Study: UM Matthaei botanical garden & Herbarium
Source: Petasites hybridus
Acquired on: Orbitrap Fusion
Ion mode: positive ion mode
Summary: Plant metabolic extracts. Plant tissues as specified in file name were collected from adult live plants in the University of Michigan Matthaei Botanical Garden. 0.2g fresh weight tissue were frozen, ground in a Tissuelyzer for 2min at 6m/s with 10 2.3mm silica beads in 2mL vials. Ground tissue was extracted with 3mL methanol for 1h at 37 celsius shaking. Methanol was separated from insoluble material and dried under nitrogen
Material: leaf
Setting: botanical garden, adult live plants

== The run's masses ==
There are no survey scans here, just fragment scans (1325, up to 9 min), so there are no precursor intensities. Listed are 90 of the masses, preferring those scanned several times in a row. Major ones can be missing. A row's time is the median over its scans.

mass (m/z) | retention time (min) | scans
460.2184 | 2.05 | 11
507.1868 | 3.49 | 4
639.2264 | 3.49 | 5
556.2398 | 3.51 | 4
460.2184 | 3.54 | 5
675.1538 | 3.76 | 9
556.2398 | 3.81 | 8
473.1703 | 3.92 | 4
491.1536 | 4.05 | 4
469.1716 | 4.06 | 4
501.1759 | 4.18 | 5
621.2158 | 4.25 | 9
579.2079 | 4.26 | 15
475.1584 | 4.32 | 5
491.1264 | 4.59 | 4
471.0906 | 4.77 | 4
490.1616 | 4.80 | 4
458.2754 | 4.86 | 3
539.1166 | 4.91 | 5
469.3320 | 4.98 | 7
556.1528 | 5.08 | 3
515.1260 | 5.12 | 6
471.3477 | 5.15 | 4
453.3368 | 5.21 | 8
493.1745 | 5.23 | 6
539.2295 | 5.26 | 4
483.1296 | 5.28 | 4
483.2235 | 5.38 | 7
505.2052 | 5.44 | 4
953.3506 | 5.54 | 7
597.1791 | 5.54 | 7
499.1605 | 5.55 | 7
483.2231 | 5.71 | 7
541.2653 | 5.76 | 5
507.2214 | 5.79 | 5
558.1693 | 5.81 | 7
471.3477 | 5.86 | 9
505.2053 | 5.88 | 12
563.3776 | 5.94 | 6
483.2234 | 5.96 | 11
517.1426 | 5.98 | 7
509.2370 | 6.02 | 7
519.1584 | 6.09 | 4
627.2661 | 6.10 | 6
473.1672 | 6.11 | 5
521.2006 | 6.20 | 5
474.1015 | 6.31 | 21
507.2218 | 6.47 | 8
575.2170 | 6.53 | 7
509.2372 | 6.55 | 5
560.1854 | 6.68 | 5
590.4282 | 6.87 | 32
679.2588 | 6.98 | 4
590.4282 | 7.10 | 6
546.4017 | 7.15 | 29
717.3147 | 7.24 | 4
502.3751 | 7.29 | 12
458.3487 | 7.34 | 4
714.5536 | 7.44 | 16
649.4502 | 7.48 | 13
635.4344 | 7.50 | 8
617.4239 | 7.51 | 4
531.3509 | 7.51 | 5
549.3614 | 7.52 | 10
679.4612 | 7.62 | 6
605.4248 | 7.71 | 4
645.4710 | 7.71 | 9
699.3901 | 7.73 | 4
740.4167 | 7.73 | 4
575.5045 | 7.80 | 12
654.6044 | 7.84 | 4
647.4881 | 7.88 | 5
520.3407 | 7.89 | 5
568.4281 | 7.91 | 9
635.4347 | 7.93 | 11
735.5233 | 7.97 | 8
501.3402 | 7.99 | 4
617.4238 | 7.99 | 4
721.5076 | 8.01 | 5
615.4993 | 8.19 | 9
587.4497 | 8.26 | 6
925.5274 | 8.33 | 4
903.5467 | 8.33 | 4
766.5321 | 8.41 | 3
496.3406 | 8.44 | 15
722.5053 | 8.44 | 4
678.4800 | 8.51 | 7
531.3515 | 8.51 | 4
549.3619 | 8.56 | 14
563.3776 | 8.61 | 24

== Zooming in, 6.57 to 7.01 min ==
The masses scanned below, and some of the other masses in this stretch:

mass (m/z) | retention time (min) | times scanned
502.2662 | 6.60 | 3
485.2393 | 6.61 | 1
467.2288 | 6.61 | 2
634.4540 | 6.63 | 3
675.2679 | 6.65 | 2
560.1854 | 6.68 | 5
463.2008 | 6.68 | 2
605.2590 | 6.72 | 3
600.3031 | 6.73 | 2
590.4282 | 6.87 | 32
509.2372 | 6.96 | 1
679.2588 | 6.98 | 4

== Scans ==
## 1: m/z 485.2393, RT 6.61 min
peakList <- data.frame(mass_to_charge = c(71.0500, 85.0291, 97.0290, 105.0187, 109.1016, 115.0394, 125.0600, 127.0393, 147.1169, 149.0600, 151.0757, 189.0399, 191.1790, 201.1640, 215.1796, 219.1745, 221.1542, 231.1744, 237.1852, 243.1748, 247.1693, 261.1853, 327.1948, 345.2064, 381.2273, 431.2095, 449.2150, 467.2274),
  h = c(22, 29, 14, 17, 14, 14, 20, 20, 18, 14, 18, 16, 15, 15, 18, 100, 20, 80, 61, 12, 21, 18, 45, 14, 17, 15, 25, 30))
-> Ion C24H37O10+, likely [M+H]+ of C24H36O10; structure open. (p = 0.76).
Peak assignments: 71.0500 C4H7O+ | 85.0291 C4H5O2+ | 97.0290 C5H5O2+ | 105.0187 C3H5O4+ | 109.1016 C8H13+ | 115.0394 C5H7O3+ | 125.0600 C7H9O2+ | 127.0393 C6H7O3+ | 147.1169 C11H15+ | 149.0600 C9H9O2+ | 151.0757 C9H11O2+ | 189.0399 C7H9O6+ | 191.1790 C14H23+ | 201.1640 C15H21+ | 215.1796 C16H23+ | 219.1745 C15H23O+ | 221.1542 C14H21O2+ | 231.1744 C16H23O+ | 237.1852 C15H25O2+ | 243.1748 C17H23O+ | 247.1693 C16H23O2+ | 261.1853 C17H25O2+ | 345.2064 C21H29O4+ | 381.2273 C21H33O6+ | 467.2274 C24H35O9+

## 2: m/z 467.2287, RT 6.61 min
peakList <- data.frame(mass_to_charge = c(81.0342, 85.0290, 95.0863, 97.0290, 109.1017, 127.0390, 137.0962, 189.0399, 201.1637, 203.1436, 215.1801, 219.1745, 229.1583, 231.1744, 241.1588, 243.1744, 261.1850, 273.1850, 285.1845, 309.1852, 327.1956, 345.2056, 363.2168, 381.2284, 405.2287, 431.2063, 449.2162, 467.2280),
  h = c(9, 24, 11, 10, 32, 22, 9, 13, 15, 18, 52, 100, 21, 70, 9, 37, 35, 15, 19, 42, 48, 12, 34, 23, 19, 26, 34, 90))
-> Elutes with scan 1, and the two masses fit one molecule, C24H36O10, as [M+H]+ there and [M+H-H2O]+ here. The ion is then C24H35O9+.
Peak assignments: 81.0342 C5H5O+ | 85.0290 C4H5O2+ | 95.0863 C7H11+ | 97.0290 C5H5O2+ | 109.1017 C8H13+ | 127.0390 C6H7O3+ | 137.0962 C9H13O+ | 189.0399 C7H9O6+ | 201.1637 C15H21+ | 203.1436 C14H19O+ | 215.1801 C16H23+ | 219.1745 C15H23O+ | 229.1583 C16H21O+ | 231.1744 C16H23O+ | 241.1588 C17H21O+ | 243.1744 C17H23O+ | 261.1850 C17H25O2+ | 273.1850 C18H25O2+ | 285.1845 C19H25O2+ | 309.1852 C21H25O2+ | 327.1956 C21H27O3+ | 345.2056 C21H29O4+ | 363.2168 C21H31O5+ | 381.2284 C21H33O6+ | 405.2287 C23H33O6+ | 431.2063 C24H31O7+ | 467.2280 C24H35O9+ precursor

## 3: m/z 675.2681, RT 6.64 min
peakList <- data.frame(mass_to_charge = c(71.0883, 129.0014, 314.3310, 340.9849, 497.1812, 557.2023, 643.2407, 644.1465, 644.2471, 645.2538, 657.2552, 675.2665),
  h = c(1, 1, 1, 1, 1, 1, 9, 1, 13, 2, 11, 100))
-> Mass differences fit CH4O to 643.2407. Tentative formulas, best first: C34H43O14+ 0.55. Top candidate: [M+H]+ of C34H42O14. Assuming C34H43O14+: peaks explained: 657.2552 C34H41O13+, 645.2538 C33H41O13+, 643.2407 C33H39O13+, 557.2023 C29H33O11+, 497.1812 C27H29O9+. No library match.

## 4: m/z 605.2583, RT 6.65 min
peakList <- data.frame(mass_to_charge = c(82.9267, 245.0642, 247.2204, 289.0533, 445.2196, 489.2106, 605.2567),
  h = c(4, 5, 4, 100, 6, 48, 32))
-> Ion formula probably C29H42NaO12+. (p = 0.83).
Peak assignments: 245.0642 C8H14NaO7+ | 289.0533 C9H14NaO9+ | 445.2196 C23H34NaO7+ | 489.2106 C24H34NaO9+ | 605.2567 C29H42NaO12+ precursor

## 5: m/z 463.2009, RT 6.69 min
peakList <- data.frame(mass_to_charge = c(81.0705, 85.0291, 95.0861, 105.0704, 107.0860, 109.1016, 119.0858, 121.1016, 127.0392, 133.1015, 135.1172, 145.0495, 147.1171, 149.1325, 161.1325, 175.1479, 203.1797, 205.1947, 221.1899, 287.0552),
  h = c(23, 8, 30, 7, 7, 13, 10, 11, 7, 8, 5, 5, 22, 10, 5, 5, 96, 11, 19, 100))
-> By mass alone: 161.1325 C12H17+, 149.1325 C11H17+, 147.1171 C11H15+, 133.1015 C10H13+, 127.0392 C6H7O3+, 121.1016 C9H13+, 119.0858 C9H11+, 109.1016 C8H13+, 107.0860 C8H11+, 105.0704 C8H9+, 95.0861 C7H11+, 85.0291 C4H5O2+, 81.0705 C6H9+. No formula scored well. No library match.

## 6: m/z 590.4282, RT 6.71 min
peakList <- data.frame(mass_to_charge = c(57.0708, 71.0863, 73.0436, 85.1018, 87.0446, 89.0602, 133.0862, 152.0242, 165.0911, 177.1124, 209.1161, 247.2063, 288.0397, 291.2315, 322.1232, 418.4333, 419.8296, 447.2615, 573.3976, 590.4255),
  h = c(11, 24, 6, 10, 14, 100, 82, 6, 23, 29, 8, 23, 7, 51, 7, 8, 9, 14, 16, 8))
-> Tentatively CCCCCCCCCc1ccc(OCCOCCOCCOCCOCCOCCOCCOCCO)cc1 or a related isomer (C31H56O9, [M+NH4]+). (p = 0.52).
Peak assignments: 57.0708 C4H9+ | 71.0863 C5H11+ | 85.1018 C6H13+ | 87.0446 C4H7O2+ | 165.0911 C10H13O2+ | 247.2063 C17H27O+ | 291.2315 C19H31O2+ | 590.4255 C31H60NO9+ precursor
Ranked candidates for C31H56O9 [M+NH4]+: CCCCCCCCCc1ccc(OCCOCCOCCOCCOCCOCCOCCOCCO)cc1, p=42% | CCCCCCC(C)(C)c1ccc(OCCOCCOCCOCCOCCOCCOCCOCCO)cc1, p=7% | CCC(C)CCC(CC)c1ccc(OCCOCCOCCOCCOCCOCCOCCOCCO)cc1, p=3% | something else, p=48%

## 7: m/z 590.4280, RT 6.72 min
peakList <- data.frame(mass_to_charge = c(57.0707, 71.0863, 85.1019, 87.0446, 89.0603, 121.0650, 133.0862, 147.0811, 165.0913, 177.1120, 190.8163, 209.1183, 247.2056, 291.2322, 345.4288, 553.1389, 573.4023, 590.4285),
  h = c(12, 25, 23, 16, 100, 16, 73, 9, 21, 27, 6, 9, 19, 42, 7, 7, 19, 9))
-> Tentatively CCCCCCCCCc1ccc(OCCOCCOCCOCCOCCOCCOCCOCCO)cc1 or a related isomer (C31H56O9, [M+NH4]+). (p = 0.53).
Peak assignments: 57.0707 C4H9+ | 71.0863 C5H11+ | 85.1019 C6H13+ | 87.0446 C4H7O2+ | 121.0650 C8H9O+ | 147.0811 C10H11O+ | 165.0913 C10H13O2+ | 209.1183 C12H17O3+ | 247.2056 C17H27O+ | 291.2322 C19H31O2+ | 573.4023 C31H57O9+ | 590.4285 C31H60NO9+ precursor
Ranked candidates for C31H56O9 [M+NH4]+: CCCCCCCCCc1ccc(OCCOCCOCCOCCOCCOCCOCCOCCO)cc1, p=42% | CCCCCCC(C)(C)c1ccc(OCCOCCOCCOCCOCCOCCOCCOCCO)cc1, p=7% | CCC(C)CCC(CC)c1ccc(OCCOCCOCCOCCOCCOCCOCCOCCO)cc1, p=3% | something else, p=48%

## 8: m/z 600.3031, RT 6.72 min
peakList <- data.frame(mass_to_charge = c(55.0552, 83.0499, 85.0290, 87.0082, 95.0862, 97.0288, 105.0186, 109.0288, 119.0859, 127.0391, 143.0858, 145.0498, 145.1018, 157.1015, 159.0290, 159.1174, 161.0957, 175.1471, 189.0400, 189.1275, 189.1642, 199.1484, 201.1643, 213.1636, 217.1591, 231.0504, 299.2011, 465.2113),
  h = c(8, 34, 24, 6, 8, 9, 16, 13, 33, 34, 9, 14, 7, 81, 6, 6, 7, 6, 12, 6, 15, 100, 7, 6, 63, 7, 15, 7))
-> Ion C29H46NO12+, likely [M+NH4]+ of C29H42O12; structure open. (p = 0.98).
Peak assignments: 55.0552 C4H7+ | 83.0499 C5H7O+ | 85.0290 C4H5O2+ | 87.0082 C3H3O3+ | 95.0862 C7H11+ | 97.0288 C5H5O2+ | 105.0186 C3H5O4+ | 109.0288 C6H5O2+ | 119.0859 C9H11+ | 127.0391 C6H7O3+ | 143.0858 C11H11+ | 145.0498 C6H9O4+ | 145.1018 C11H13+ | 157.1015 C12H13+ | 159.0290 C6H7O5+ | 159.1174 C12H15+ | 161.0957 C11H13O+ | 189.0400 C7H9O6+ | 189.1275 C13H17O+ | 189.1642 C14H21+ | 199.1484 C15H19+ | 201.1643 C15H21+ | 213.1636 C16H21+ | 217.1591 C15H21O+ | 231.0504 C9H11O7+ | 299.2011 C20H27O2+ | 465.2113 C24H33O9+

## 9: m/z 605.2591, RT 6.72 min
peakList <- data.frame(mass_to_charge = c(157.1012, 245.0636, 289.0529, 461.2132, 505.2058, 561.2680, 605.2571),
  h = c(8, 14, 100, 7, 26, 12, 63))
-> Appears at about the same time as scan 8, and the two masses fit one molecule, C29H42O12, as [M+NH4]+ there and [M+Na]+ here. Going by this scan only: Mass differences fit CO2 to 561.2680. By mass alone: 157.1012 C12H13+. No formula scored well. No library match.

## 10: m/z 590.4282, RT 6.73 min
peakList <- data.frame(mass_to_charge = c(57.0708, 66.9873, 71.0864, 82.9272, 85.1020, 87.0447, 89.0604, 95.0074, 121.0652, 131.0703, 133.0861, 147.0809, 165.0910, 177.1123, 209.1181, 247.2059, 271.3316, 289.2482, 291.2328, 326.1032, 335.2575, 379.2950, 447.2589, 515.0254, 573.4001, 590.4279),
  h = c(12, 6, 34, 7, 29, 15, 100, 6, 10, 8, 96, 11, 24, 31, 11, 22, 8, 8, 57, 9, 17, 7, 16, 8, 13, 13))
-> Tentatively CCCCCCCCCc1ccc(OCCOCCOCCOCCOCCOCCOCCOCCO)cc1 or a related isomer (C31H56O9, [M+NH4]+). (p = 0.52).
Peak assignments: 57.0708 C4H9+ | 71.0864 C5H11+ | 85.1020 C6H13+ | 87.0447 C4H7O2+ | 121.0652 C8H9O+ | 131.0703 C6H11O3+ | 147.0809 C10H11O+ | 165.0910 C10H13O2+ | 209.1181 C12H17O3+ | 247.2059 C17H27O+ | 291.2328 C19H31O2+ | 447.2589 C22H39O9+ | 573.4001 C31H57O9+ | 590.4279 C31H60NO9+ precursor
Ranked candidates for C31H56O9 [M+NH4]+: CCCCCCCCCc1ccc(OCCOCCOCCOCCOCCOCCOCCOCCO)cc1, p=30% | CCCCCCC(C)(C)c1ccc(OCCOCCOCCOCCOCCOCCOCCOCCO)cc1, p=20% | something else, p=50%

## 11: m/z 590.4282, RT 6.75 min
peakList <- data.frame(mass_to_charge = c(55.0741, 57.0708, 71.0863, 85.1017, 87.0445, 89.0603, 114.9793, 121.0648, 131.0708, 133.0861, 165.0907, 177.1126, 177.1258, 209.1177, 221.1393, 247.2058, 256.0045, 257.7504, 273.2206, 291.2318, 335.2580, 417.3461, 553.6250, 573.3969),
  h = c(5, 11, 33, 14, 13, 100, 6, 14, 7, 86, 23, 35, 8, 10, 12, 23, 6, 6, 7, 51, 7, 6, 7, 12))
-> Tentatively CCCCCCCCCc1ccc(OCCOCCOCCOCCOCCOCCOCCOCCO)cc1 or a related isomer (C31H56O9, [M+NH4]+). (p = 0.53).
Peak assignments: 57.0708 C4H9+ | 71.0863 C5H11+ | 85.1017 C6H13+ | 87.0445 C4H7O2+ | 121.0648 C8H9O+ | 131.0708 C6H11O3+ | 165.0907 C10H13O2+ | 209.1177 C12H17O3+ | 247.2058 C17H27O+ | 291.2318 C19H31O2+
Ranked candidates for C31H56O9 [M+NH4]+: CCCCCCCCCc1ccc(OCCOCCOCCOCCOCCOCCOCCOCCO)cc1, p=42% | CCCCCCC(C)(C)c1ccc(OCCOCCOCCOCCOCCOCCOCCOCCO)cc1, p=7% | CCC(C)CCC(CC)c1ccc(OCCOCCOCCOCCOCCOCCOCCOCCO)cc1, p=3% | something else, p=48%

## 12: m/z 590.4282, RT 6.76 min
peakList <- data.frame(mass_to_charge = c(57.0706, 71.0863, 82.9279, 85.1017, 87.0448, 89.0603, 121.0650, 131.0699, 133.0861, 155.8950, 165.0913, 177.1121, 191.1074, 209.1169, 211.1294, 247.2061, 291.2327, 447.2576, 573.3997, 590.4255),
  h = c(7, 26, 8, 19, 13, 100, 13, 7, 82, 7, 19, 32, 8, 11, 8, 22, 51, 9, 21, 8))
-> Tentatively CCCCCCCCCc1ccc(OCCOCCOCCOCCOCCOCCOCCOCCO)cc1 or a related isomer (C31H56O9, [M+NH4]+). (p = 0.52).
Peak assignments: 57.0706 C4H9+ | 71.0863 C5H11+ | 85.1017 C6H13+ | 87.0448 C4H7O2+ | 121.0650 C8H9O+ | 131.0699 C6H11O3+ | 165.0913 C10H13O2+ | 191.1074 C12H15O2+ | 209.1169 C12H17O3+ | 247.2061 C17H27O+ | 291.2327 C19H31O2+ | 573.3997 C31H57O9+ | 590.4255 C31H60NO9+ precursor
Ranked candidates for C31H56O9 [M+NH4]+: CCCCCCCCCc1ccc(OCCOCCOCCOCCOCCOCCOCCOCCO)cc1, p=30% | CCCCCCC(C)(C)c1ccc(OCCOCCOCCOCCOCCOCCOCCOCCO)cc1, p=20% | something else, p=50%

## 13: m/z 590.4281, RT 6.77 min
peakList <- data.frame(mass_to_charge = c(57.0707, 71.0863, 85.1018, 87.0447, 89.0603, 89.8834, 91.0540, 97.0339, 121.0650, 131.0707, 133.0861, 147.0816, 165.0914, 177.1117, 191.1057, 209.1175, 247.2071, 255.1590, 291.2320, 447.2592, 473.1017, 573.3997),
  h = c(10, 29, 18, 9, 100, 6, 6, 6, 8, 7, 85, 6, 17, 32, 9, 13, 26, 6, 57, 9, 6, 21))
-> Tentatively CCCCCCCCCc1ccc(OCCOCCOCCOCCOCCOCCOCCOCCO)cc1 or a related isomer (C31H56O9, [M+NH4]+). (p = 0.52).
Peak assignments: 57.0707 C4H9+ | 71.0863 C5H11+ | 85.1018 C6H13+ | 87.0447 C4H7O2+ | 91.0540 C7H7+ | 121.0650 C8H9O+ | 131.0707 C6H11O3+ | 147.0816 C10H11O+ | 165.0914 C10H13O2+ | 209.1175 C12H17O3+ | 247.2071 C17H27O+ | 255.1590 C14H23O4+ | 291.2320 C19H31O2+ | 447.2592 C22H39O9+ | 573.3997 C31H57O9+
Ranked candidates for C31H56O9 [M+NH4]+: CCCCCCCCCc1ccc(OCCOCCOCCOCCOCCOCCOCCOCCO)cc1, p=30% | CCCCCCC(C)(C)c1ccc(OCCOCCOCCOCCOCCOCCOCCOCCO)cc1, p=20% | something else, p=50%

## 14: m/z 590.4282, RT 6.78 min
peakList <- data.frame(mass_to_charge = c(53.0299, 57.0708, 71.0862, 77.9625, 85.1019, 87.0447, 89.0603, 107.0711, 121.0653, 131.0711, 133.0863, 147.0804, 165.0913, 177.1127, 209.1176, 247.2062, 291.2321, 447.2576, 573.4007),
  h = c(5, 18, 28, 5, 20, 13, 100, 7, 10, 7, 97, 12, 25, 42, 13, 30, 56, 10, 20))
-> Tentatively CCCCCCCCCc1ccc(OCCOCCOCCOCCOCCOCCOCCOCCO)cc1 or a related isomer (C31H56O9, [M+NH4]+). (p = 0.53).
Peak assignments: 57.0708 C4H9+ | 71.0862 C5H11+ | 85.1019 C6H13+ | 87.0447 C4H7O2+ | 107.0711 C4H11O3+ | 121.0653 C8H9O+ | 131.0711 C6H11O3+ | 147.0804 C10H11O+ | 165.0913 C10H13O2+ | 209.1176 C12H17O3+ | 247.2062 C17H27O+ | 291.2321 C19H31O2+ | 573.4007 C31H57O9+
Ranked candidates for C31H56O9 [M+NH4]+: CCCCCCCCCc1ccc(OCCOCCOCCOCCOCCOCCOCCOCCO)cc1, p=42% | CCCCCCC(C)(C)c1ccc(OCCOCCOCCOCCOCCOCCOCCOCCO)cc1, p=7% | CCC(C)CCC(CC)c1ccc(OCCOCCOCCOCCOCCOCCOCCOCCO)cc1, p=3% | something else, p=48%

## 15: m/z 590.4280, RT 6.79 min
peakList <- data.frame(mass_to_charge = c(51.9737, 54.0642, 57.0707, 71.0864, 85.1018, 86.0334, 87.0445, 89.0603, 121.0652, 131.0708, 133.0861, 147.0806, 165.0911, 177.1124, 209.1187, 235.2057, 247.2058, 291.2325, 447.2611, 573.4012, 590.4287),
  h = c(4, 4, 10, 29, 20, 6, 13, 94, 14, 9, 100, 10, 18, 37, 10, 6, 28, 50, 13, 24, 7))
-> Tentatively CCCCCCCCCc1ccc(OCCOCCOCCOCCOCCOCCOCCOCCO)cc1 or a related isomer (C31H56O9, [M+NH4]+). (p = 0.52).
Peak assignments: 57.0707 C4H9+ | 71.0864 C5H11+ | 85.1018 C6H13+ | 87.0445 C4H7O2+ | 121.0652 C8H9O+ | 131.0708 C6H11O3+ | 147.0806 C10H11O+ | 165.0911 C10H13O2+ | 235.2057 C16H27O+ | 247.2058 C17H27O+ | 291.2325 C19H31O2+ | 447.2611 C22H39O9+ | 573.4012 C31H57O9+ | 590.4287 C31H60NO9+ precursor
Ranked candidates for C31H56O9 [M+NH4]+: CCCCCCCCCc1ccc(OCCOCCOCCOCCOCCOCCOCCOCCO)cc1, p=30% | CCCCCCC(C)(C)c1ccc(OCCOCCOCCOCCOCCOCCOCCOCCO)cc1, p=20% | something else, p=50%

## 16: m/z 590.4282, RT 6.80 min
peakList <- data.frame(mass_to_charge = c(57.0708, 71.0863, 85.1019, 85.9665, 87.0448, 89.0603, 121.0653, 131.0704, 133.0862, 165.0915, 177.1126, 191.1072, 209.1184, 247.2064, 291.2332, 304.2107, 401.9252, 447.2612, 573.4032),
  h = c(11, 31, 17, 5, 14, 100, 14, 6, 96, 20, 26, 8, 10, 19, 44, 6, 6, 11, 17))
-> Tentatively CCCCCCCCCc1ccc(OCCOCCOCCOCCOCCOCCOCCOCCO)cc1 or a related isomer (C31H56O9, [M+NH4]+). (p = 0.53).
Peak assignments: 57.0708 C4H9+ | 71.0863 C5H11+ | 85.1019 C6H13+ | 87.0448 C4H7O2+ | 121.0653 C8H9O+ | 131.0704 C6H11O3+ | 165.0915 C10H13O2+ | 191.1072 C12H15O2+ | 209.1184 C12H17O3+ | 247.2064 C17H27O+ | 291.2332 C19H31O2+ | 447.2612 C22H39O9+
Ranked candidates for C31H56O9 [M+NH4]+: CCCCCCCCCc1ccc(OCCOCCOCCOCCOCCOCCOCCOCCO)cc1, p=42% | CCCCCCC(C)(C)c1ccc(OCCOCCOCCOCCOCCOCCOCCOCCO)cc1, p=7% | CCC(C)CCC(CC)c1ccc(OCCOCCOCCOCCOCCOCCOCCOCCO)cc1, p=3% | something else, p=48%

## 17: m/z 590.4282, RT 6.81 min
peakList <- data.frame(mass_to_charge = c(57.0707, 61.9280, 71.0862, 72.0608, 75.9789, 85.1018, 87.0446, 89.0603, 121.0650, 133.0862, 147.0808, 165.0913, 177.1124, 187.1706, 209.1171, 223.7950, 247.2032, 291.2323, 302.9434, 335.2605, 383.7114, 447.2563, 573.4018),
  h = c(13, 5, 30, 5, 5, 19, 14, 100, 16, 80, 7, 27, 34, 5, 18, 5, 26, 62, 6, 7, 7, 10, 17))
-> Tentatively CCCCCCCCCc1ccc(OCCOCCOCCOCCOCCOCCOCCOCCO)cc1 or a related isomer (C31H56O9, [M+NH4]+). (p = 0.53). Class: Phenol ethers.
Peak assignments: 57.0707 C4H9+ | 71.0862 C5H11+ | 85.1018 C6H13+ | 87.0446 C4H7O2+ | 121.0650 C8H9O+ | 147.0808 C10H11O+ | 165.0913 C10H13O2+ | 187.1706 C11H23O2+ | 209.1171 C12H17O3+ | 291.2323 C19H31O2+ | 573.4018 C31H57O9+
Ranked candidates for C31H56O9 [M+NH4]+: CCCCCCCCCc1ccc(OCCOCCOCCOCCOCCOCCOCCOCCO)cc1, p=42% | CCCCCCC(C)(C)c1ccc(OCCOCCOCCOCCOCCOCCOCCOCCO)cc1, p=7% | CCC(C)CCC(CC)c1ccc(OCCOCCOCCOCCOCCOCCOCCOCCO)cc1, p=3% | something else, p=48%

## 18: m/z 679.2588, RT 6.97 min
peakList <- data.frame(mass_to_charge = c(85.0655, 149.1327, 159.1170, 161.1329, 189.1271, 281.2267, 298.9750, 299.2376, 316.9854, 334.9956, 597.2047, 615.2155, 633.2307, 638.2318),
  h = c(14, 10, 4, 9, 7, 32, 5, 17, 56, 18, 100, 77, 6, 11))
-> By mass alone: 161.1329 C12H17+, 149.1327 C11H17+, 85.0655 C5H9O+. No formula scored well. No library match.

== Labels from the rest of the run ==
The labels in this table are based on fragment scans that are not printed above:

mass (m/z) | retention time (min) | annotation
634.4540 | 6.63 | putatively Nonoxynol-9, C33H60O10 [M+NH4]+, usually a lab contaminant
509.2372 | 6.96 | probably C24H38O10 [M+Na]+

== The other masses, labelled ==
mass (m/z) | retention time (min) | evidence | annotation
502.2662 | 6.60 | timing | probably [M+NH4]+ of the molecule that gives 485.2393 (C24H36O10)
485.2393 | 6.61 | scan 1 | probably C24H36O10 [M+H]+
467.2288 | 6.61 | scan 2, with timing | probably [M+H-H2O]+ of the molecule that gives 485.2393 (C24H36O10)
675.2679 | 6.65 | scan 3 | unlabelled
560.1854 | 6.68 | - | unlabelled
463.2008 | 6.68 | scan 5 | unlabelled
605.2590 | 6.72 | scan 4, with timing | probably [M+Na]+ of the molecule that gives 600.3031 (C29H42O12)
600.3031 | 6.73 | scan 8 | probably C29H42O12 [M+NH4]+
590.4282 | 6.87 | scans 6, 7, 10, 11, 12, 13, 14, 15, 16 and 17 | tentatively CCCCCCCCCc1ccc(OCCOCCOCCOCCOCCOCCOCCOCCO)cc1 or an isomer, C31H56O9 [M+NH4]+, usually a lab contaminant
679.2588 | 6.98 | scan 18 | unlabelled

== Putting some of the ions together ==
- At 6.61 min, 3 masses probably come from one molecule, C24H36O10: 485.2393 [M+H]+, 502.2662 [M+NH4]+ and 467.2288 [M+H-H2O]+.
- At 6.73 min, 2 masses probably come from one molecule, C29H42O12: 600.3031 [M+NH4]+ and 605.2590 [M+Na]+.